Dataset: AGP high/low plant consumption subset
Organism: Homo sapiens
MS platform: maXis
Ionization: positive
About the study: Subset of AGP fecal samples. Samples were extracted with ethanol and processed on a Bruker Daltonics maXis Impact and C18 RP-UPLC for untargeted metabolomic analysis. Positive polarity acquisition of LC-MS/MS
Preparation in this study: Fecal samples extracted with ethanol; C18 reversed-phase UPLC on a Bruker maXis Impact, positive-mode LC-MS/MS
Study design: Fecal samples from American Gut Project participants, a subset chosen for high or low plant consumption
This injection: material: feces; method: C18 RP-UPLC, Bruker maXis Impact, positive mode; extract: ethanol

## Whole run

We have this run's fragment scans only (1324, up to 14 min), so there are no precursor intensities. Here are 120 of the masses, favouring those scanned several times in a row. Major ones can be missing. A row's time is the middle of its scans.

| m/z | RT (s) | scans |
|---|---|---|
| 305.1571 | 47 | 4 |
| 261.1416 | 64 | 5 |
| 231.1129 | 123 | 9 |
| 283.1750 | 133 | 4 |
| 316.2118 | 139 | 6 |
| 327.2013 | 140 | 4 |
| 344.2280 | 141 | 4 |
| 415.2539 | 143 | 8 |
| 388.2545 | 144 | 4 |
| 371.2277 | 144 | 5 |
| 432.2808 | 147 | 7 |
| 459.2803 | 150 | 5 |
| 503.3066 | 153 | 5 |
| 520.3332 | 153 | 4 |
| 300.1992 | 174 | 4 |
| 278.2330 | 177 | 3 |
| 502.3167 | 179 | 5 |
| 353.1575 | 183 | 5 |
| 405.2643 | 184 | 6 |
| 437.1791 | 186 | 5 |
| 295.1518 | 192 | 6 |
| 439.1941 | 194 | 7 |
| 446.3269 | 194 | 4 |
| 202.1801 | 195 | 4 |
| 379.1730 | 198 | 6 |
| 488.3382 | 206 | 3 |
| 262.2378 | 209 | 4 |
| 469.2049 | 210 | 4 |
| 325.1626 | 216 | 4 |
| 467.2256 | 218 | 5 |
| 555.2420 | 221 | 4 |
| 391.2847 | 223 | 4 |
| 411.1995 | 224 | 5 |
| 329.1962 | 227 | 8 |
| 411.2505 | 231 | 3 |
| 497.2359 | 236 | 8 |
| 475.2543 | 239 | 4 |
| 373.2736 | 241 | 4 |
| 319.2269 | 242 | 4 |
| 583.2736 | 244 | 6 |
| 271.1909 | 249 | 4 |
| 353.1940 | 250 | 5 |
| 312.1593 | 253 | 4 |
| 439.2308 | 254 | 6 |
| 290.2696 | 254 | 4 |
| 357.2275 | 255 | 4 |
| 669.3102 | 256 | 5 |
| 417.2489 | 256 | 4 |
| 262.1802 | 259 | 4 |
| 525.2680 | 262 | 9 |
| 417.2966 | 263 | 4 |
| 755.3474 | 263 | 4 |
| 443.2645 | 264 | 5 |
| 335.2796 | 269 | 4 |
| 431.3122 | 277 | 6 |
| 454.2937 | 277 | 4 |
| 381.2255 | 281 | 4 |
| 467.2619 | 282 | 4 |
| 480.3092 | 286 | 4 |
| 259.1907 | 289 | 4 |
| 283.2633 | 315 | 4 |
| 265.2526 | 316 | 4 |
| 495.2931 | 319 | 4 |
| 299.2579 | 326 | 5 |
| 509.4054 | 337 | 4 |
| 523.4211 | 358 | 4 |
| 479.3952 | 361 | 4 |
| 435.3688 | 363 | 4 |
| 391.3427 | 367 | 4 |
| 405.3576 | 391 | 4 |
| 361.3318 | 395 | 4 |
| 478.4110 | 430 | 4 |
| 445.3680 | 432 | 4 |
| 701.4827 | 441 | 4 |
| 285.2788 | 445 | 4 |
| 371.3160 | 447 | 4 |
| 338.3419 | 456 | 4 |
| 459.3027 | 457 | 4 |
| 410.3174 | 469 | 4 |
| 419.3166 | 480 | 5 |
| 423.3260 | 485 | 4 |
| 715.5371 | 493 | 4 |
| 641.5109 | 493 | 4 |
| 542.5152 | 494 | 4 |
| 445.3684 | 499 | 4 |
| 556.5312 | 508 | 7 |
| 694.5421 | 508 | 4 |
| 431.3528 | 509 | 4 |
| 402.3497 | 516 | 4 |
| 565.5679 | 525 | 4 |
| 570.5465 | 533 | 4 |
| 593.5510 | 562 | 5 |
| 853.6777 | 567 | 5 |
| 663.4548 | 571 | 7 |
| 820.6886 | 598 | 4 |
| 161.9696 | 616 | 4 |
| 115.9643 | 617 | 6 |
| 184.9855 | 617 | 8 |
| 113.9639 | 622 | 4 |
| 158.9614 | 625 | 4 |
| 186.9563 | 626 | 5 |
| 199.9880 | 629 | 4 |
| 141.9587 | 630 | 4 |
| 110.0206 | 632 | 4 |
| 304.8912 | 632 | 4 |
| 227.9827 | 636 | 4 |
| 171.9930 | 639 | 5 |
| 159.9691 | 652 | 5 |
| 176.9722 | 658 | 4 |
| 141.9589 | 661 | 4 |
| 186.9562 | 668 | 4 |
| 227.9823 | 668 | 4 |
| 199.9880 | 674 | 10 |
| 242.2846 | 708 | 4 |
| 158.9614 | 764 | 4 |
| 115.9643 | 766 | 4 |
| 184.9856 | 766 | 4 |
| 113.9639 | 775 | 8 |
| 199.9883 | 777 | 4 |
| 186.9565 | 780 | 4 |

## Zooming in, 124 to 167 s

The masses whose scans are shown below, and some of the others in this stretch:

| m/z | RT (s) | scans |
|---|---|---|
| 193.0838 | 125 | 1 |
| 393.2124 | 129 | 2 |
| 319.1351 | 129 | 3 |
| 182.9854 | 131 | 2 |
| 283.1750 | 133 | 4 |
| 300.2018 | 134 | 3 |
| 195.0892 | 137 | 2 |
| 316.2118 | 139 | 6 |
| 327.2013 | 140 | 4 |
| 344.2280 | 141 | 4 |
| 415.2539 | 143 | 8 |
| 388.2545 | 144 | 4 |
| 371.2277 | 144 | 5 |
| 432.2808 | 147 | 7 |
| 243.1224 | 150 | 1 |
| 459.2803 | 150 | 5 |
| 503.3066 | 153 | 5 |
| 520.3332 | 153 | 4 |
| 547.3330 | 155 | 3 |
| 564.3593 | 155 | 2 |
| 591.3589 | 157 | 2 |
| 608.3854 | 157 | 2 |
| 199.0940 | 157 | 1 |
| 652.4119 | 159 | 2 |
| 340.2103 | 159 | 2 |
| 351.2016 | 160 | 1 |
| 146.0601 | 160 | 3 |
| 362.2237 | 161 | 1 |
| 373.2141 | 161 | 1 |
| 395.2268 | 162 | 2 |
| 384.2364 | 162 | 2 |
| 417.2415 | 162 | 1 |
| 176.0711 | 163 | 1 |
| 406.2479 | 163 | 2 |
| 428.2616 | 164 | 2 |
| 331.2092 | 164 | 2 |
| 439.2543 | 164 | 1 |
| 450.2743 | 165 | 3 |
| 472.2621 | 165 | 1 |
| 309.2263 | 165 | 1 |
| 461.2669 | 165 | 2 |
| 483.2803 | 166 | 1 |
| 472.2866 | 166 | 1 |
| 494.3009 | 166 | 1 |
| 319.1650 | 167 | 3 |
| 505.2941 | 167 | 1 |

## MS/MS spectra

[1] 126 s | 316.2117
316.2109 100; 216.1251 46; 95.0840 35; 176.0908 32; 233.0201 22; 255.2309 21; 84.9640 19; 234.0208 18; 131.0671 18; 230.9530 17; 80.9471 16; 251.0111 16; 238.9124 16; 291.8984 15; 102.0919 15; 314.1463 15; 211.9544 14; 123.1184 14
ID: Ion formula probably C16H30NO5+. This spectrum alone may not be enough to confirm it. Some main peaks are unassigned, so the spectrum may be mixed.

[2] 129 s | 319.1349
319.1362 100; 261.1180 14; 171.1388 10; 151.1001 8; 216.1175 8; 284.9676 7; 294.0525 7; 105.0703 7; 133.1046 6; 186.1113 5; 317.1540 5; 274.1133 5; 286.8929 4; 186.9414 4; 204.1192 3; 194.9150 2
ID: Precursor loses CH3NO to 274.1133. Low-mass fragments fit 171.1388 C10H19O2+, 105.0703 C8H9+.

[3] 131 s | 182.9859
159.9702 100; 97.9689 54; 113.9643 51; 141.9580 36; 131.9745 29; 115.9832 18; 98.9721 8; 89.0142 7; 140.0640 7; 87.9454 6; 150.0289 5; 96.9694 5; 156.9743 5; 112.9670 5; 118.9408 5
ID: Reads as inorganic or metal-containing ion.

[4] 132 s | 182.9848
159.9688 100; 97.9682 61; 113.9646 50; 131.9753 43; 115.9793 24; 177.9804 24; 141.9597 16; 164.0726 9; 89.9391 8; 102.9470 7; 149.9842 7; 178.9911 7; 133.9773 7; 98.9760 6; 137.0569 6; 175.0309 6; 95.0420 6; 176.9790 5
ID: Reads as inorganic or metal-containing ion.

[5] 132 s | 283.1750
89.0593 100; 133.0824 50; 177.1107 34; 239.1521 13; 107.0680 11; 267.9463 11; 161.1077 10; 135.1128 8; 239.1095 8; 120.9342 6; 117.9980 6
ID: Ion formula C12H27O7+; adduct and structure open. This scan alone may not settle the call.

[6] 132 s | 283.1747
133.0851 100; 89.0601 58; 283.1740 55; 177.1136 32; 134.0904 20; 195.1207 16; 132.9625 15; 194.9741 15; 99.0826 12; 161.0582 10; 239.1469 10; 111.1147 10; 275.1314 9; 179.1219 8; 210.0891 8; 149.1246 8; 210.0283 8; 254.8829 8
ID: Ion formula C12H27O7+; adduct and structure open. This scan alone may not settle the call.

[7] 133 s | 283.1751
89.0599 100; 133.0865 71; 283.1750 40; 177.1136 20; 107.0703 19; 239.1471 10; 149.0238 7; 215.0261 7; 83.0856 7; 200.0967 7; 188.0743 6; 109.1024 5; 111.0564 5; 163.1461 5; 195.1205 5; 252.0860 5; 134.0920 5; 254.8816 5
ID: Tentatively Hexaethylene glycol, OCCOCCOCCOCCOCCOCCO (C12H26O7, [M+H]+). This scan alone may not settle the call.
Peak formulas, by exact mass:
  283.1750: C12H27O7+ (precursor)
  133.0865: C6H13O3+
  109.1024: C8H13+
  107.0703: C4H11O3+
  89.0599: C4H9O2+
  83.0856: C6H11+
Possible structures for C12H26O7 [M+H]+ (probability):
  Hexaethylene glycol, OCCOCCOCCOCCOCCOCCO 0.54
  other 0.46

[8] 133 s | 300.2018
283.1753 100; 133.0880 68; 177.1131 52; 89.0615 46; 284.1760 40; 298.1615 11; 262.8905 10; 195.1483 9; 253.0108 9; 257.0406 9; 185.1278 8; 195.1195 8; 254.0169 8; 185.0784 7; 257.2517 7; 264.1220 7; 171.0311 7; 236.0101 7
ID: Elutes with scan 7, and together they fit one molecule, C12H26O7, as [M+H]+ there and [M+NH4]+ here. So this ion is probably C12H30NO7+.
Peak formulas, by exact mass:
  283.1753: C12H27O7+ (NH3 lost)

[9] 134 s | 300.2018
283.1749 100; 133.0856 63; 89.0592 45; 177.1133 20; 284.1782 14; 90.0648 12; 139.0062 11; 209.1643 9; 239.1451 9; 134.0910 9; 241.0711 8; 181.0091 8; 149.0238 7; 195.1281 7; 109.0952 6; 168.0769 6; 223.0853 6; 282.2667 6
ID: Elutes with scan 7, and the two masses fit one molecule, C12H26O7, as [M+H]+ there and [M+NH4]+ here. The ion is then C12H30NO7+.
Peak formulas, by exact mass:
  283.1749: C12H27O7+ (NH3 lost)
  133.0856: C6H13O3+
  89.0592: C4H9O2+

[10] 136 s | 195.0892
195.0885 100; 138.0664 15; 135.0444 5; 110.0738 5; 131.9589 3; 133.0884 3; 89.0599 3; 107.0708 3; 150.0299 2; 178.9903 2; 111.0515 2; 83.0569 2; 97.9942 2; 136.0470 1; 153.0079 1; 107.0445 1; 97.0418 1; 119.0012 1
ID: Low-mass fragments fit 150.0299 C6H4N3O2+, 138.0664 C6H8N3O+, 89.0599 C4H9O2+.

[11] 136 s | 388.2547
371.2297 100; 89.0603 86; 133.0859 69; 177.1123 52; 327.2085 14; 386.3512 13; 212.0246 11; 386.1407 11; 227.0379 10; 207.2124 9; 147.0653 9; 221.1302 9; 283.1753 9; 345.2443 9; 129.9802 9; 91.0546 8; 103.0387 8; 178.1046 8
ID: Ion formula probably C16H38NO9+.
Peak formulas, by exact mass:
  283.1753: C12H27O7+
  177.1123: C8H17O4+
  147.0653: C6H11O4+
  133.0859: C6H13O3+
  103.0387: C4H7O3+
  91.0546: C7H7+
  89.0603: C4H9O2+

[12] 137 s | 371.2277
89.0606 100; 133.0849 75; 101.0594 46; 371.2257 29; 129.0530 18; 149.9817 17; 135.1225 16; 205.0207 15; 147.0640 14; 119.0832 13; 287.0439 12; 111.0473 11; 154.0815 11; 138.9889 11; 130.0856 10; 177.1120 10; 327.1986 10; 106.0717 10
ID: Ion formula probably C16H35O9+.

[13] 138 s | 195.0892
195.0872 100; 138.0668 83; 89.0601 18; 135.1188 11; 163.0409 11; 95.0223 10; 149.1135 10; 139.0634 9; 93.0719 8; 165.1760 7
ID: Low-mass fragments fit 138.0668 C6H8N3O+, 89.0601 C4H9O2+.

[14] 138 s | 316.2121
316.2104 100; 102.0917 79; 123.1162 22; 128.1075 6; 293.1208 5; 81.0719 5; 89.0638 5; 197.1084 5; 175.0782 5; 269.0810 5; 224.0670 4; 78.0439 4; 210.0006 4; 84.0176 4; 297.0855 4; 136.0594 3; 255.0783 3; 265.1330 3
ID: Low-mass fragments fit 128.1075 C7H14NO+, 102.0917 C5H12NO+.

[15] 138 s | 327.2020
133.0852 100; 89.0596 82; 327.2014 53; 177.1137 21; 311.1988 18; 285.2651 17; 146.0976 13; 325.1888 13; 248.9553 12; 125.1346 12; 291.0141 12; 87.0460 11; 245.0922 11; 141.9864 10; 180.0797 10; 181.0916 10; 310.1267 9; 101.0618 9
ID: Ion formula probably C14H31O8+.

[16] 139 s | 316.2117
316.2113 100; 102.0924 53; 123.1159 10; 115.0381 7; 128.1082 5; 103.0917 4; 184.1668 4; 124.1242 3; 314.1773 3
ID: Ion formula probably C16H30NO5+. This scan alone may not settle the call.
Peak formulas, by exact mass:
  316.2113: C16H30NO5+ (precursor)
  128.1082: C7H14NO+
  102.0924: C5H12NO+

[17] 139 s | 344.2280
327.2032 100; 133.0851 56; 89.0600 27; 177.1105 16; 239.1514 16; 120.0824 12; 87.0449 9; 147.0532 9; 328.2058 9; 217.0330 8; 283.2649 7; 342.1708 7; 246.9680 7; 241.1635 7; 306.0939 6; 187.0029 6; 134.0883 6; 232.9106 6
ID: Ion formula probably C14H34NO8+.

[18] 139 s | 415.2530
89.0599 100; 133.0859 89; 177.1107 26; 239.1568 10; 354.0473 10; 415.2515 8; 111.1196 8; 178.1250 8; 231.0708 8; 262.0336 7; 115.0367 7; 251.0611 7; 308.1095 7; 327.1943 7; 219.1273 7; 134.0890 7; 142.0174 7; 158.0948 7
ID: Likely Nonaethylene glycol, OCCOCCOCCOCCOCCOCCOCCOCCOCCO (C18H38O10, [M+H]+). This scan alone may not settle the call.
Peak formulas, by exact mass:
  415.2515: C18H39O10+ (precursor)
  231.0708: C6H15O9+
  133.0859: C6H13O3+ from *CCOCCOCCO
  89.0599: C4H9O2+ from *CCOCCO
Possible structures for C18H38O10 [M+H]+ (probability):
  Nonaethylene glycol, OCCOCCOCCOCCOCCOCCOCCOCCOCCO 0.76
  other 0.24

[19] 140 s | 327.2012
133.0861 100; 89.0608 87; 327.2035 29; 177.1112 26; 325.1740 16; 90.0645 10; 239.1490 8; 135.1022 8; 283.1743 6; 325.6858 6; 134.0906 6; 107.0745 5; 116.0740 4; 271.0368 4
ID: Best structure, with high confidence: heptaethylene glycol, OCCOCCOCCOCCOCCOCCOCCO (C14H30O8, [M+H]+). This scan alone may not settle the call.
Peak formulas, by exact mass:
  327.2035: C14H31O8+ (precursor)
  239.1490: C10H23O6+ from *OCCOCCOCCOCCOCCO
  135.1022: C6H15O3+ from *CCOCCOCCO
  133.0861: C6H13O3+ from *CCOCCOCCO
  89.0608: C4H9O2+ from *CCOCCO
Possible structures for C14H30O8 [M+H]+ (probability):
  heptaethylene glycol, OCCOCCOCCOCCOCCOCCOCCO 0.92
  other 0.08

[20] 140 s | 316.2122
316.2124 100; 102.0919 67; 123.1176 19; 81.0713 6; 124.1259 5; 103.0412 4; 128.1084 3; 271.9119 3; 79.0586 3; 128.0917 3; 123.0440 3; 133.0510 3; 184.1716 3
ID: Ion formula probably C16H30NO5+.
Peak formulas, by exact mass:
  316.2124: C16H30NO5+ (precursor)
  123.1176: C9H15+
  123.0440: C7H7O2+
  102.0919: C5H12NO+
Possible structures for C16H29NO5 [M+H]+ (probability):
  COC(=O)CCC(=O)OCCN1C(C)(C)CC(O)CC1(C)C 0.14
  C=C(CC(=O)OC)OOCCN1C(C)(C)CC(O)CC1(C)C 0.03
  other 0.83

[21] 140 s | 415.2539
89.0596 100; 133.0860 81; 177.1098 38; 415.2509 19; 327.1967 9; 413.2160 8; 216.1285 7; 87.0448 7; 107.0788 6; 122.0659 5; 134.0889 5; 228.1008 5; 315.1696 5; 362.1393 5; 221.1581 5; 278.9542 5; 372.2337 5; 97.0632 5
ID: Likely Nonaethylene glycol, OCCOCCOCCOCCOCCOCCOCCOCCOCCO (C18H38O10, [M+H]+). This scan alone may not settle the call.
Peak formulas, by exact mass:
  415.2509: C18H39O10+ (precursor)
  133.0860: C6H13O3+ from *CCOCCOCCO
  89.0596: C4H9O2+ from *CCOCCO
  87.0448: C4H7O2+
Possible structures for C18H38O10 [M+H]+ (probability):
  Nonaethylene glycol, OCCOCCOCCOCCOCCOCCOCCOCCOCCO 0.76
  OCCOCCOCCOCC(COCCO)COCCOCCOCCO 0.03
  other 0.21

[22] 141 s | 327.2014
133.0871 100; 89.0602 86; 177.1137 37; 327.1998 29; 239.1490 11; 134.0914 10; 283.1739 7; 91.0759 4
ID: Best structure, with high confidence: heptaethylene glycol, OCCOCCOCCOCCOCCOCCOCCO (C14H30O8, [M+H]+). This scan alone may not settle the call.
Peak formulas, by exact mass:
  327.1998: C14H31O8+ (precursor)
  239.1490: C10H23O6+ from *OCCOCCOCCOCCOCCO
  133.0871: C6H13O3+ from *CCOCCOCCO
  91.0759: C4H11O2+ from *CCOCCO
  89.0602: C4H9O2+ from *CCOCCO
Possible structures for C14H30O8 [M+H]+ (probability):
  heptaethylene glycol, OCCOCCOCCOCCOCCOCCOCCO 0.92
  other 0.08

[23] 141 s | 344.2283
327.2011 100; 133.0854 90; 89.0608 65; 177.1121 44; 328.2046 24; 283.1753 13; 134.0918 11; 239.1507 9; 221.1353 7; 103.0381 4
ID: Comes out with scan 19, and together they fit one molecule, C14H30O8, as [M+H]+ there and [M+NH4]+ here. Tentatively heptaethylene glycol, OCCOCCOCCOCCOCCOCCOCCO (C14H30O8, [M+NH4]+). This scan alone may not settle the call.
Peak formulas, by exact mass:
  327.2011: C14H31O8+ (NH3 lost)
  283.1753: C12H27O7+ (C2H7NO lost)
  177.1121: C8H17O4+
  133.0854: C6H13O3+
  89.0608: C4H9O2+
Possible structures for C14H30O8 [M+NH4]+ (probability):
  heptaethylene glycol, OCCOCCOCCOCCOCCOCCOCCO 0.54
  other 0.46

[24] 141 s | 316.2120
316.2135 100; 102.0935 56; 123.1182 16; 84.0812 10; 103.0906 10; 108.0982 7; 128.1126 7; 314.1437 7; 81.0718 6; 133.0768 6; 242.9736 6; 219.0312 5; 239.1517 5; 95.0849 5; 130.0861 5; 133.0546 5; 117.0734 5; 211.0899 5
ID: Ion formula probably C16H30NO5+.

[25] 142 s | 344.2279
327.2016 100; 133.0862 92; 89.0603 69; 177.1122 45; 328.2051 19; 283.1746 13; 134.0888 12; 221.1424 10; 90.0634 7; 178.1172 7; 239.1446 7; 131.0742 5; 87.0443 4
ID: Appears at about the same time as scan 19, and the two masses fit one molecule, C14H30O8, as [M+H]+ there and [M+NH4]+ here. Likely heptaethylene glycol, OCCOCCOCCOCCOCCOCCOCCO (C14H30O8, [M+NH4]+).
Peak formulas, by exact mass:
  327.2016: C14H31O8+ (NH3 lost)
  177.1122: C8H17O4+ from *CCOCCOCCOCCO
  133.0862: C6H13O3+ from *CCOCCOCCO
  89.0603: C4H9O2+ from *CCOCCO
  87.0443: C4H7O2+
Possible structures for C14H30O8 [M+NH4]+ (probability):
  heptaethylene glycol, OCCOCCOCCOCCOCCOCCOCCO 0.76
  other 0.24

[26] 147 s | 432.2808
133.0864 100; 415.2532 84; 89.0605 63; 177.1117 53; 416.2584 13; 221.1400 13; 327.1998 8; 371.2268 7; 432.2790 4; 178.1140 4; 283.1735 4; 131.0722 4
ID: Appears at about the same time as scan 18, and the two masses fit one molecule, C18H38O10, as [M+H]+ there and [M+NH4]+ here. [M+NH4]+ of C18H38O10: Nonaethylene glycol, OCCOCCOCCOCCOCCOCCOCCOCCOCCO, or an isomer much like it.
Peak formulas, by exact mass:
  432.2790: C18H42NO10+ (precursor)
  415.2532: C18H39O10+ (NH3 lost)
  177.1117: C8H17O4+
  133.0864: C6H13O3+
  89.0605: C4H9O2+
Possible structures for C18H38O10 [M+NH4]+ (probability):
  Nonaethylene glycol, OCCOCCOCCOCCOCCOCCOCCOCCOCCO 0.43
  other 0.57

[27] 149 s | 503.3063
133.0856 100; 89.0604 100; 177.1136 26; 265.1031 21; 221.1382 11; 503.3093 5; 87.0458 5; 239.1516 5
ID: Ion formula probably C22H47O12+. This ion alone may not settle the call.
Peak formulas, by exact mass:
  503.3093: C22H47O12+ (precursor)
  221.1382: C10H21O5+
  133.0856: C6H13O3+
  89.0604: C4H9O2+

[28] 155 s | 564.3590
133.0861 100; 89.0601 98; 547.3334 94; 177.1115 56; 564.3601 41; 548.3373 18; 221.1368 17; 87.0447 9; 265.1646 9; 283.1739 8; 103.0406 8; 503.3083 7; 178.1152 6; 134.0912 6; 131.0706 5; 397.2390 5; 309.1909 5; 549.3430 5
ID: C24H50O13, [M+NH4]+: dodecaethylene glycol or an isomer (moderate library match). OCCOCCOCCOCCOCCOCCOCCOCCOCCOCCOCCOCCO.
Peak formulas, by exact mass:
  564.3601: C24H54NO13+ (precursor)
  547.3334: C24H51O13+ (NH3 lost)
  309.1909: C14H29O7+
  265.1646: C12H25O6+
  177.1115: C8H17O4+
  133.0861: C6H13O3+
  131.0706: C6H11O3+
  89.0601: C4H9O2+
  87.0447: C4H7O2+

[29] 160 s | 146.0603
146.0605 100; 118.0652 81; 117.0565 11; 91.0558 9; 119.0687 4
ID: Ion formula C9H8NO+; adduct and structure open. This scan alone may not settle the call.
Peak formulas, by exact mass:
  146.0605: C9H8NO+ (precursor)
  118.0652: C8H8N+ (CO lost)
  117.0565: C8H7N+•

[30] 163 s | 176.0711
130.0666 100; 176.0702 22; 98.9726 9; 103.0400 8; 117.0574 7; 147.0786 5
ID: Ion formula probably C10H10NO2+.

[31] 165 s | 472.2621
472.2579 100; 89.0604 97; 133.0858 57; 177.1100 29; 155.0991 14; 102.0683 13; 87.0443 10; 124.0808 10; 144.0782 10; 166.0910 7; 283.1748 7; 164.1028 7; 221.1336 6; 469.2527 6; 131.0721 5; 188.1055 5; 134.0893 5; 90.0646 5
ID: Low-mass fragments fit 133.0858 C6H13O3+, 89.0604 C4H9O2+, 87.0443 C4H7O2+.

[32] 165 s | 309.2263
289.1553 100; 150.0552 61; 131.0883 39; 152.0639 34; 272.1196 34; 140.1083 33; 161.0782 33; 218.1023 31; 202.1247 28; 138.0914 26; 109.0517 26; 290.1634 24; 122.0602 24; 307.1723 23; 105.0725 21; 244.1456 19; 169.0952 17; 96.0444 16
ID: Low-mass fragments fit 96.0444 C5H6NO+.

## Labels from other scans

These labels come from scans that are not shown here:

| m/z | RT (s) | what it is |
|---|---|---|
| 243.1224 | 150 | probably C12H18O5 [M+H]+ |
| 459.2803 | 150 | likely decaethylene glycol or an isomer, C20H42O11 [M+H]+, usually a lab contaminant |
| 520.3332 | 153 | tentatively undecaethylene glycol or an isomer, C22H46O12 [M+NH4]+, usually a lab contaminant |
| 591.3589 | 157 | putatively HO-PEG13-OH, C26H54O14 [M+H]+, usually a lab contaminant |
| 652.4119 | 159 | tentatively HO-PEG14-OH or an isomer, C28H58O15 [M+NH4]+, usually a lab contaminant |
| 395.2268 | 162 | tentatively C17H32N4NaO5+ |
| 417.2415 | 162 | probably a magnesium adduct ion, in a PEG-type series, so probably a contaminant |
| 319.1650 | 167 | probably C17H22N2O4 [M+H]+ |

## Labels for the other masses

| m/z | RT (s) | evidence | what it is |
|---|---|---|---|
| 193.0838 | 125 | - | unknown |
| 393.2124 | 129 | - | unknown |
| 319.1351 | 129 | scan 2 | unknown |
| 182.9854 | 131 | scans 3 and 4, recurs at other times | probably an inorganic or metal-containing ion (perhaps background, or a peak's tail) |
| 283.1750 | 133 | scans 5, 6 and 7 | tentatively Hexaethylene glycol, C12H26O7 [M+H]+, usually a lab contaminant |
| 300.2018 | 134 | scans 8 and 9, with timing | probably [M+NH4]+ of the molecule that gives 283.1750 (tentatively Hexaethylene glycol), usually a lab contaminant |
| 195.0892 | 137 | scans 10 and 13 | unknown |
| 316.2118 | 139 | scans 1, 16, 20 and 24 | tentatively C16H30NO5+ (the spectrum may be mixed) |
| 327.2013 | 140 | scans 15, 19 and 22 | likely heptaethylene glycol, C14H30O8 [M+H]+, usually a lab contaminant |
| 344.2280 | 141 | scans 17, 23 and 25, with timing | probably [M+NH4]+ of the molecule that gives 327.2013 (likely heptaethylene glycol), usually a lab contaminant |
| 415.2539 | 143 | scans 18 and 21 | likely Nonaethylene glycol, C18H38O10 [M+H]+, usually a lab contaminant |
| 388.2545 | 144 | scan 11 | tentatively C16H38NO9+ |
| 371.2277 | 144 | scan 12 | tentatively C16H35O9+, in a PEG-type series, so probably a contaminant |
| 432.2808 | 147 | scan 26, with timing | probably [M+NH4]+ of the molecule that gives 415.2539 (likely Nonaethylene glycol), usually a lab contaminant |
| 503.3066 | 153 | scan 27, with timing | probably [M+H]+ of the molecule that gives 520.3332 (tentatively undecaethylene glycol or an isomer), usually a lab contaminant |
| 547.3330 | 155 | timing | probably [M+H]+ of the molecule that gives 564.3593 (tentatively dodecaethylene glycol or an isomer), usually a lab contaminant |
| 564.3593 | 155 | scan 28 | tentatively dodecaethylene glycol or an isomer, C24H50O13 [M+NH4]+, usually a lab contaminant |
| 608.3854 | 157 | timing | probably [M+NH4]+ of the molecule that gives 591.3589 (putatively HO-PEG13-OH), usually a lab contaminant |
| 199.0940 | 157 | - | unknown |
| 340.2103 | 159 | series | probably a PEG-type polymer or detergent, in a series 44.026 Da apart in neutral mass |
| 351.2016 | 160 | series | probably a PEG-type polymer or detergent, in a series 44.026 Da apart in neutral mass |
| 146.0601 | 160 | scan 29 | probably C9H8NO+ |
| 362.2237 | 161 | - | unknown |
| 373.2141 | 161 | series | probably a PEG-type polymer or detergent, in a series 44.026 Da apart in neutral mass |
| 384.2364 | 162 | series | probably a PEG-type polymer or detergent, in a series 44.026 Da apart in neutral mass |
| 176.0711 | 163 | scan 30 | tentatively C10H10NO2+ |
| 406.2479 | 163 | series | probably a PEG-type polymer or detergent, in a series 44.026 Da apart in neutral mass |
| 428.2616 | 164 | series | probably a PEG-type polymer or detergent, in a series 44.026 Da apart in neutral mass |
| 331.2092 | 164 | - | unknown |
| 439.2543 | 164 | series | probably a PEG-type polymer or detergent, in a series 44.026 Da apart in neutral mass |
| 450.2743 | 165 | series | probably a PEG-type polymer or detergent, in a series 44.026 Da apart in neutral mass |
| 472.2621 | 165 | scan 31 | unknown |
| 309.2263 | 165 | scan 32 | unknown |
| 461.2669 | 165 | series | probably a PEG-type polymer or detergent, in a series 44.026 Da apart in neutral mass |
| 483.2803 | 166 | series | probably a PEG-type polymer or detergent, in a series 44.026 Da apart in neutral mass |
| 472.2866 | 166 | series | probably a PEG-type polymer or detergent, in a series 44.026 Da apart in neutral mass |
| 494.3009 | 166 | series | probably a PEG-type polymer or detergent, in a series 44.026 Da apart in neutral mass |
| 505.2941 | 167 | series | probably a PEG-type polymer or detergent, in a series 44.026 Da apart in neutral mass |

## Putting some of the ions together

- At 133 s, 2 masses probably come from one molecule, tentatively Hexaethylene glycol (C12H26O7), usually a lab contaminant: 283.1750 [M+H]+ and 300.2018 [M+NH4]+.
- At 140 s, 2 masses probably come from one molecule, likely heptaethylene glycol (C14H30O8), usually a lab contaminant: 327.2013 [M+H]+ and 344.2280 [M+NH4]+.
- At 143 s, 2 masses probably come from one molecule, likely Nonaethylene glycol (C18H38O10), usually a lab contaminant: 415.2539 [M+H]+ and 432.2808 [M+NH4]+.
- At 153 s, 2 masses probably come from one molecule, tentatively undecaethylene glycol or an isomer (C22H46O12), usually a lab contaminant: 520.3332 [M+NH4]+ and 503.3066 [M+H]+.
- At 155 s, 2 masses probably come from one molecule, tentatively dodecaethylene glycol or an isomer (C24H50O13), usually a lab contaminant: 564.3593 [M+NH4]+ and 547.3330 [M+H]+.
- At 157 s, 2 masses probably come from one molecule, putatively HO-PEG13-OH (C26H54O14), usually a lab contaminant: 591.3589 [M+H]+ and 608.3854 [M+NH4]+.